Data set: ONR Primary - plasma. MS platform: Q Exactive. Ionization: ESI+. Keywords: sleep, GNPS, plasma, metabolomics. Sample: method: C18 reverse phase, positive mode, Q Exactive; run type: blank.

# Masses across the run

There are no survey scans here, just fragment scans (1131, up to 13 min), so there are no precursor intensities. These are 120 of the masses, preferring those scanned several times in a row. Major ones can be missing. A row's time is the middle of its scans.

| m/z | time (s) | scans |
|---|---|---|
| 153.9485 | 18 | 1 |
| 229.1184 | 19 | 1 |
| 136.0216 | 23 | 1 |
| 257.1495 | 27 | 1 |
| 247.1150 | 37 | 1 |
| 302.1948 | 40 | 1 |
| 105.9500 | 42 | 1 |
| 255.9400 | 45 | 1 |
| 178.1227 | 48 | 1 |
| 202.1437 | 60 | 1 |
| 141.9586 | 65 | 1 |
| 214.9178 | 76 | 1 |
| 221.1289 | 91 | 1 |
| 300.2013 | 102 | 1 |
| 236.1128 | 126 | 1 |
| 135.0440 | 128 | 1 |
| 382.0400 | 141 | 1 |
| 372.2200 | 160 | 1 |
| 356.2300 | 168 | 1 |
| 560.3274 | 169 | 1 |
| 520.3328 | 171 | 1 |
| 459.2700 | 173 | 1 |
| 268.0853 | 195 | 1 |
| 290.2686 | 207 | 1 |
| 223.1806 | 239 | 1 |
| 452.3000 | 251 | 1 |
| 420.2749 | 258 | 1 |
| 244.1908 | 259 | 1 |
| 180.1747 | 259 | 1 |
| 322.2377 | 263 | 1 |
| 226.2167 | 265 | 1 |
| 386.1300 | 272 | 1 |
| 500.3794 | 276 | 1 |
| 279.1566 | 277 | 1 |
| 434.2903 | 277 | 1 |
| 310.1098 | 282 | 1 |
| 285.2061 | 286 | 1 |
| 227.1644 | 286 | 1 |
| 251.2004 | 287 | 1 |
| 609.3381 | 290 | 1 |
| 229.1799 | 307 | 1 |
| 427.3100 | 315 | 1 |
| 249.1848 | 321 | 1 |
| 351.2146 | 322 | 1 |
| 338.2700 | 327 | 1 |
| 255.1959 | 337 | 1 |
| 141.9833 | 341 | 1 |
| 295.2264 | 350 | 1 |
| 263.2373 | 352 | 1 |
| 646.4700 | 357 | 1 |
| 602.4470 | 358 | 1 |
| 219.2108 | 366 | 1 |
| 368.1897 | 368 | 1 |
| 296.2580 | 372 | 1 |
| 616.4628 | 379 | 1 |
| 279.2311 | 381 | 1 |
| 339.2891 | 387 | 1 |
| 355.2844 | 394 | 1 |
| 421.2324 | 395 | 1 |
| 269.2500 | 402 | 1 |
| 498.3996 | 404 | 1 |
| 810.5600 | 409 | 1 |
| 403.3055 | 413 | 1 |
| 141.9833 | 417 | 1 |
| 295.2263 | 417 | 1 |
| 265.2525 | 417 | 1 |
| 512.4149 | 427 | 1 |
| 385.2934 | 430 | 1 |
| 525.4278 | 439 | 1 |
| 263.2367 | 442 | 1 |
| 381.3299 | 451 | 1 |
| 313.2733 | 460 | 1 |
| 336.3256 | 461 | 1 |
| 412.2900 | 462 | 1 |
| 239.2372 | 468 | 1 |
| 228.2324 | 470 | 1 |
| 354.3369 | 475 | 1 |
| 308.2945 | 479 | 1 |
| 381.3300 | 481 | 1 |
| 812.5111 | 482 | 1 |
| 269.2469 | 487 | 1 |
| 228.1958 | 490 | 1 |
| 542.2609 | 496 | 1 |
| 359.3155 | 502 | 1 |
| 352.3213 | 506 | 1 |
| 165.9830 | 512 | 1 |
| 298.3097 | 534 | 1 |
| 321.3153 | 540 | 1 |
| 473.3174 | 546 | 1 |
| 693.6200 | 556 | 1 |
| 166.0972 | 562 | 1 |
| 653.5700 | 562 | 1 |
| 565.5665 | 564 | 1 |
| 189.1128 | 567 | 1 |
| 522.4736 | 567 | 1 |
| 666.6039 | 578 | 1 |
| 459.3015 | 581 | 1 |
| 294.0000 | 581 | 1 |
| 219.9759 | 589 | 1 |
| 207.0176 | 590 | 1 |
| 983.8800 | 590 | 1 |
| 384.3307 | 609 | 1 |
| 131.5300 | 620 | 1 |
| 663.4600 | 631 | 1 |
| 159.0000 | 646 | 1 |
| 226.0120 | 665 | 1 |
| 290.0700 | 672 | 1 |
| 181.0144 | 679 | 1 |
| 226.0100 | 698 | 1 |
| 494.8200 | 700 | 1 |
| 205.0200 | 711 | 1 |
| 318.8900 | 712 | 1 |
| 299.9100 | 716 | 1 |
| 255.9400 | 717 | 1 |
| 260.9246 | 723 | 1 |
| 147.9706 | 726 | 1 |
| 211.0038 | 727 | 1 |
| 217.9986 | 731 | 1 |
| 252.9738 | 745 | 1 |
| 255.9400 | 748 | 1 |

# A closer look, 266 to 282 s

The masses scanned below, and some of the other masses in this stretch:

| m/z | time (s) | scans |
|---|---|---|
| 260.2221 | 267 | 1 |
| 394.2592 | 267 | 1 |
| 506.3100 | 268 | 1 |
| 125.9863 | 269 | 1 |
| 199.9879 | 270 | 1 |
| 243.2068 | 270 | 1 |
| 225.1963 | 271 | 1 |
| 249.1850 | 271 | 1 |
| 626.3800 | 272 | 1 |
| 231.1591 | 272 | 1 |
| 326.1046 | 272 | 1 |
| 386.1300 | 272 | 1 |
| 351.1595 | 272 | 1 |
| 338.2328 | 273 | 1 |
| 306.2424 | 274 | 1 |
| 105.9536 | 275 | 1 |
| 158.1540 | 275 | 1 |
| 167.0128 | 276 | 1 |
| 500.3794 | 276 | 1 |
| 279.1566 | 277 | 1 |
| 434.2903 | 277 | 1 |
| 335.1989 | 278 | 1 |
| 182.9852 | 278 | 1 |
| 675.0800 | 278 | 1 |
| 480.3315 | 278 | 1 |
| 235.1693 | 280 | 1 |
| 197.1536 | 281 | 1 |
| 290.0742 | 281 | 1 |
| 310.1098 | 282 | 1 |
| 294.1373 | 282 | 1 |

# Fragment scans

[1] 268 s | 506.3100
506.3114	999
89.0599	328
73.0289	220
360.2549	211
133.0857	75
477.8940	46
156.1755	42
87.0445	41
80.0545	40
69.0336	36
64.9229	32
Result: Best ion formula, uncertain: C28H44NO7+. Confidence 0.56.
Peak formulas, by exact mass: 506.3114: precursor; 360.2549: C22H34NO3+; 156.1755: C10H22N+; 87.0445: C4H7O2+; 73.0289: C3H5O2+; 69.0336: C4H5O+

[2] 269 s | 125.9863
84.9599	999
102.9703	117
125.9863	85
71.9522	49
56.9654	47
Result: Likely calcium adduct ion: CaC3H4NO2+. Confidence 0.65.

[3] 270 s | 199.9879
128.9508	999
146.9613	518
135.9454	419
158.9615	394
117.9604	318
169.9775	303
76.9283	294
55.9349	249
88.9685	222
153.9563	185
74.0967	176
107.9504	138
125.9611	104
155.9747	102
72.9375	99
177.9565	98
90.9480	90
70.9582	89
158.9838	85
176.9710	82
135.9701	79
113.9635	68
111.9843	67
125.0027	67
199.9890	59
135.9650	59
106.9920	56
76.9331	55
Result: Reads as inorganic or metal-containing ion. Confidence 0.80.

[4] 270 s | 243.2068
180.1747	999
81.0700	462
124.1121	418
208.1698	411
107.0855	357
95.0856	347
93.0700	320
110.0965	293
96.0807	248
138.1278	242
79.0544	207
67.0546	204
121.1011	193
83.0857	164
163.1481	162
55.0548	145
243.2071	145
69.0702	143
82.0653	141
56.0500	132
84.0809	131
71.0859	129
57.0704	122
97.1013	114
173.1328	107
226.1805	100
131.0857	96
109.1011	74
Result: Ion C13H27N2O2+, likely [M+NH4]+ of C13H23NO2; structure open. Confidence 0.73.
Ranked candidates for C13H23NO2 [M+NH4]+: 12-cyanododecanoic acid, N#CCCCCCCCCCCCC(=O)O, p=0.32; other, p=0.68
Peak formulas, by exact mass: 243.2071: precursor; 226.1805: C13H24NO2+; 208.1698: C13H22NO+; 180.1747: C12H22N+; 163.1481: C12H19+; 138.1278: C9H16N+; 131.0857: C10H11+; 124.1121: C8H14N+; 121.1011: C9H13+; 110.0965: C7H12N+; 109.1011: C8H13+; 107.0855: C8H11+; 97.1013: C7H13+; 96.0807: C6H10N+; 95.0856: C7H11+; 93.0700: C7H9+; 84.0809: C5H10N+; 83.0857: C6H11+; 82.0653: C5H8N+; 81.0700: C6H9+; 79.0544: C6H7+; 71.0859: C5H11+; 69.0702: C5H9+; 67.0546: C5H7+; 57.0704: C4H9+; 56.0500: C3H6N+; 55.0548: C4H7+

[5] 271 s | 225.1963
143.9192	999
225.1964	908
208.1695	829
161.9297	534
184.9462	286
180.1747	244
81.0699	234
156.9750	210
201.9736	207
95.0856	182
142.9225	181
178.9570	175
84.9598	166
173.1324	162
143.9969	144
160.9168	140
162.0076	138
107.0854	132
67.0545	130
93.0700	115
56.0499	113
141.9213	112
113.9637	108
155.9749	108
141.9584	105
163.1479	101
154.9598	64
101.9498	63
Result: Best ion formula, uncertain: C13H25N2O+. This scan alone may not settle the call. Much of the strong signal is not assigned to this ion.

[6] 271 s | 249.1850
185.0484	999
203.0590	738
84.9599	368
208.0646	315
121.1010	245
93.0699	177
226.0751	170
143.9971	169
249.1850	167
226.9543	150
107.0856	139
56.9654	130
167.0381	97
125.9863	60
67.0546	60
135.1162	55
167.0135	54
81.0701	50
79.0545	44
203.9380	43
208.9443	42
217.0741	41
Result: Ion formula C16H25O2+; adduct and structure open. This scan alone may not settle the call. Much of the strong signal is not assigned to this ion.

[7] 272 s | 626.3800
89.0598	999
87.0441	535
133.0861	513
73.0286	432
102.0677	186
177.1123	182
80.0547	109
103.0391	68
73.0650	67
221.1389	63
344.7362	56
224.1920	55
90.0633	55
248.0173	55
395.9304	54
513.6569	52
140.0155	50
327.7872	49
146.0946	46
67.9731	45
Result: Ranked ion formulas (unconfirmed): C35H52N3O7+, score 0.25. By mass alone: 133.0861 C6H13O3+, 103.0391 C4H7O3+, 89.0598 C4H9O2+, 87.0441 C4H7O2+, 73.0650 C4H9O+, 73.0286 C3H5O2+. Commonly read as 133.0861 (polyethylene glycol unit), 89.0598 (polyethylene glycol unit), though other structures fit.

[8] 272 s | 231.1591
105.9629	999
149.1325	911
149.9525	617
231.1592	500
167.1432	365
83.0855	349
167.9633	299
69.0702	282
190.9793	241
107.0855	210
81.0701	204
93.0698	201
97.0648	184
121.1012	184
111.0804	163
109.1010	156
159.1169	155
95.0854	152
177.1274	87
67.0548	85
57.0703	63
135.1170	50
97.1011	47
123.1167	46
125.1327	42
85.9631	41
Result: Tentatively Dodecanedioic acid, O=C(O)CCCCCCCCCCC(=O)O or a related isomer (C12H22O4, [M+H]+). Confidence 0.59.
Peak formulas, by exact mass: 231.1592: precursor; 177.1274: C12H17O+; 167.1432: C11H19O+; 159.1169: C12H15+; 149.1325: C11H17+; 135.1170: C10H15+; 125.1327: C9H17+; 123.1167: C9H15+; 121.1012: C9H13+; 111.0804: C7H11O+; 109.1010: C8H13+; 107.0855: C8H11+; 97.1011: C7H13+; 97.0648: C6H9O+; 95.0854: C7H11+; 93.0698: C7H9+; 83.0855: C6H11+; 81.0701: C6H9+; 69.0702: C5H9+; 67.0548: C5H7+; 57.0703: C4H9+

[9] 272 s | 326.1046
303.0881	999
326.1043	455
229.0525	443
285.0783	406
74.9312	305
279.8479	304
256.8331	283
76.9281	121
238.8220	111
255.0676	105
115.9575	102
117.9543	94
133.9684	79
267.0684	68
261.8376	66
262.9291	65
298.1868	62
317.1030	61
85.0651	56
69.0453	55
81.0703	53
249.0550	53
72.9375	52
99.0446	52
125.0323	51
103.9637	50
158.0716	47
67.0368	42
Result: By mass alone: 99.0446 C5H7O2+, 85.0651 C5H9O+, 81.0703 C6H9+, 69.0453 C3H5N2+.

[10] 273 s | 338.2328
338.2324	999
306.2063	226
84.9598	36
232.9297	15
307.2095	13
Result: Best ion formula, uncertain: C19H32NO4+. Confidence 0.87.
Peak formulas, by exact mass: 338.2324: precursor; 306.2063: C18H28NO3+

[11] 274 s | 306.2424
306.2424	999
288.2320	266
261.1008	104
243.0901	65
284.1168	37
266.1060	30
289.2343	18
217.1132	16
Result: Best ion formula, uncertain: C19H32NO2+. Confidence 0.77.
Peak formulas, by exact mass: 306.2424: precursor; 288.2320: C19H30NO+

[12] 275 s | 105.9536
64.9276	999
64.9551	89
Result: Reads as inorganic or metal-containing ion. Confidence 0.80.

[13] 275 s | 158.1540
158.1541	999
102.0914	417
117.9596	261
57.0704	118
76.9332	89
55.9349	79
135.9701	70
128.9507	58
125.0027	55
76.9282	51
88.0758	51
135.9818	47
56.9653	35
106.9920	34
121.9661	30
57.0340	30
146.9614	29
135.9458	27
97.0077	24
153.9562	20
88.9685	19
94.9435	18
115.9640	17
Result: Ion C9H20NO+, likely [M+H]+ of C9H19NO; structure open.

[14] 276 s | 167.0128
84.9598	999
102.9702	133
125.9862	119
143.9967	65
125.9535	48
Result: Reads as inorganic or metal-containing ion. Confidence 0.80.

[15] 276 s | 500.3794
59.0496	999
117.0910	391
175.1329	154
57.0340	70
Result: Likely PPG (8), CC(O)COC(C)COC(C)COC(C)COC(C)COC(C)COC(C)COC(C)CO (C24H50O9, [M+NH4]+). Confidence 0.72. Class: Organooxygen compounds.
Ranked candidates for C24H50O9 [M+NH4]+: PPG (8), CC(O)COC(C)COC(C)COC(C)COC(C)COC(C)COC(C)COC(C)CO, p=0.72; CC(O)COC(C)COC(C)COC(C)COCC(C)OCC(C)OCC(C)OCC(C)O, p=0.06; other, p=0.22
Peak formulas, by exact mass: 175.1329: C9H19O3+; 117.0910: C6H13O2+; 59.0496: C3H7O+; 57.0340: C3H5O+

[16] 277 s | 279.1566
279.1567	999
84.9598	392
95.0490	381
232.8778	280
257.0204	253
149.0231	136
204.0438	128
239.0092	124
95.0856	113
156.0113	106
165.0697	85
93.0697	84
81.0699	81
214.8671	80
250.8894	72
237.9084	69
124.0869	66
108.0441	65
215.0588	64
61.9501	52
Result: Best ion formula, uncertain: C14H24NaO4+. This ion alone may not settle the call.

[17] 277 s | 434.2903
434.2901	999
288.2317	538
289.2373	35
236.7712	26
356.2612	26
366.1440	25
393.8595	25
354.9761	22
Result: Best ion formula, uncertain: C25H40NO5+. Confidence 0.84.
Peak formulas, by exact mass: 434.2901: precursor; 288.2317: C19H30NO+

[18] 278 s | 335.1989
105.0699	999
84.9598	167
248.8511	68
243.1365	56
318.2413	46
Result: Ion C19H23N6+, likely [M+H]+ of C19H22N6; structure open. This scan alone may not settle the call. Confidence 0.84.
Ranked candidates for C19H22N6 [M+H]+: 2-N,4-N-bis(2-phenylethyl)-1,3,5-triazine-2,4,6-triamine, Nc1nc(NCCc2ccccc2)nc(NCCc2ccccc2)n1, p=0.04; Cc1ccccc1CNc1nc(N)nc(NCc2ccccc2C)n1 (in silico), p=0.04; Cc1ccc(CNc2nc(N)nc(NCc3ccc(C)cc3)n2)cc1 (in silico), p=0.03; other, p=0.89
Peak formulas, by exact mass: 243.1365: C12H15N6+; 105.0699: C8H9+

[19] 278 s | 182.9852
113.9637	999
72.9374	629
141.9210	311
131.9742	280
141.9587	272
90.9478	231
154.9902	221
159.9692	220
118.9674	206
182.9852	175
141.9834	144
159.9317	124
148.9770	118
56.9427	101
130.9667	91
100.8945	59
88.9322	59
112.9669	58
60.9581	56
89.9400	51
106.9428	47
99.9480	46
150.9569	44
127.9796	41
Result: Reads as inorganic or metal-containing ion. Confidence 0.80.

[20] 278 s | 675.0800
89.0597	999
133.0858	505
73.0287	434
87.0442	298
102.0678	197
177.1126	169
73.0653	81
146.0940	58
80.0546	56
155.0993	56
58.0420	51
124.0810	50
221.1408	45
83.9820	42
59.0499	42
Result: By mass alone: 89.0597 C4H9O2+, 87.0442 C4H7O2+, 73.0653 C4H9O+, 73.0287 C3H5O2+. Commonly read as 89.0597 (polyethylene glycol unit), though other structures fit.

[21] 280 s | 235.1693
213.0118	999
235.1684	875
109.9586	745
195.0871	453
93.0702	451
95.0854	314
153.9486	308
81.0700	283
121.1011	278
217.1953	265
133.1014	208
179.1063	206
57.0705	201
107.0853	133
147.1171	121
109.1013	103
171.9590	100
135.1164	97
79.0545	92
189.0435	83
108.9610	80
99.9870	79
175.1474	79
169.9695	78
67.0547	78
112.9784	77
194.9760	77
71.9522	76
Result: Ion formula C15H23O2+; adduct and structure open.

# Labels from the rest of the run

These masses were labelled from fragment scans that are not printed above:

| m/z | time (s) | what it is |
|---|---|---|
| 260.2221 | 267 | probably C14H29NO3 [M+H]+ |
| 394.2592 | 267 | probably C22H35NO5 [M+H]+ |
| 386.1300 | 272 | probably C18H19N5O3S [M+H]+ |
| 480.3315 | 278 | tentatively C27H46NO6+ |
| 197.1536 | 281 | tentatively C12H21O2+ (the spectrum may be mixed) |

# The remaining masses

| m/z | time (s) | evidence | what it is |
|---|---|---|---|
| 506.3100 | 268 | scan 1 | tentatively C28H44NO7+ |
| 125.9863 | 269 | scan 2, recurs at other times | probably a calcium adduct ion (perhaps background, or a peak's tail) |
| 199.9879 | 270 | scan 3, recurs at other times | probably an inorganic or metal-containing ion (perhaps background, or a peak's tail) |
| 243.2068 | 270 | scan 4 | probably C13H23NO2 [M+NH4]+ |
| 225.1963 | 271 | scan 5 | tentatively C13H25N2O+ (the spectrum may be mixed) |
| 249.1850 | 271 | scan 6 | probably C16H25O2+ (the spectrum may be mixed) |
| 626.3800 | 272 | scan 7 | unknown |
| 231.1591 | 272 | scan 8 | tentatively Dodecanedioic acid or an isomer, C12H22O4 [M+H]+ |
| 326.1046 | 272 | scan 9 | unknown |
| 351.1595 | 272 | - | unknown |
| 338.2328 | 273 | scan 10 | tentatively C19H32NO4+ |
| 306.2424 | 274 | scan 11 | tentatively C19H32NO2+ |
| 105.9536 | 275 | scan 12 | probably an inorganic or metal-containing ion |
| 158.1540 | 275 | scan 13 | probably C9H19NO [M+H]+ |
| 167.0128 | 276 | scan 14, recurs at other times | probably an inorganic or metal-containing ion (perhaps background, or a peak's tail) |
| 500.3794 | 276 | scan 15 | likely PPG (8), C24H50O9 [M+NH4]+, usually a lab contaminant |
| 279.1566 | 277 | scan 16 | tentatively C14H24NaO4+ |
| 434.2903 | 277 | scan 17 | tentatively C25H40NO5+ |
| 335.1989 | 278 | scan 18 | probably C19H22N6 [M+H]+ |
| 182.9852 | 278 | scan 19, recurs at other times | probably an inorganic or metal-containing ion (perhaps background, or a peak's tail) |
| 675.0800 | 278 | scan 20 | unknown |
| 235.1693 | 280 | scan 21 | probably C15H23O2+ |
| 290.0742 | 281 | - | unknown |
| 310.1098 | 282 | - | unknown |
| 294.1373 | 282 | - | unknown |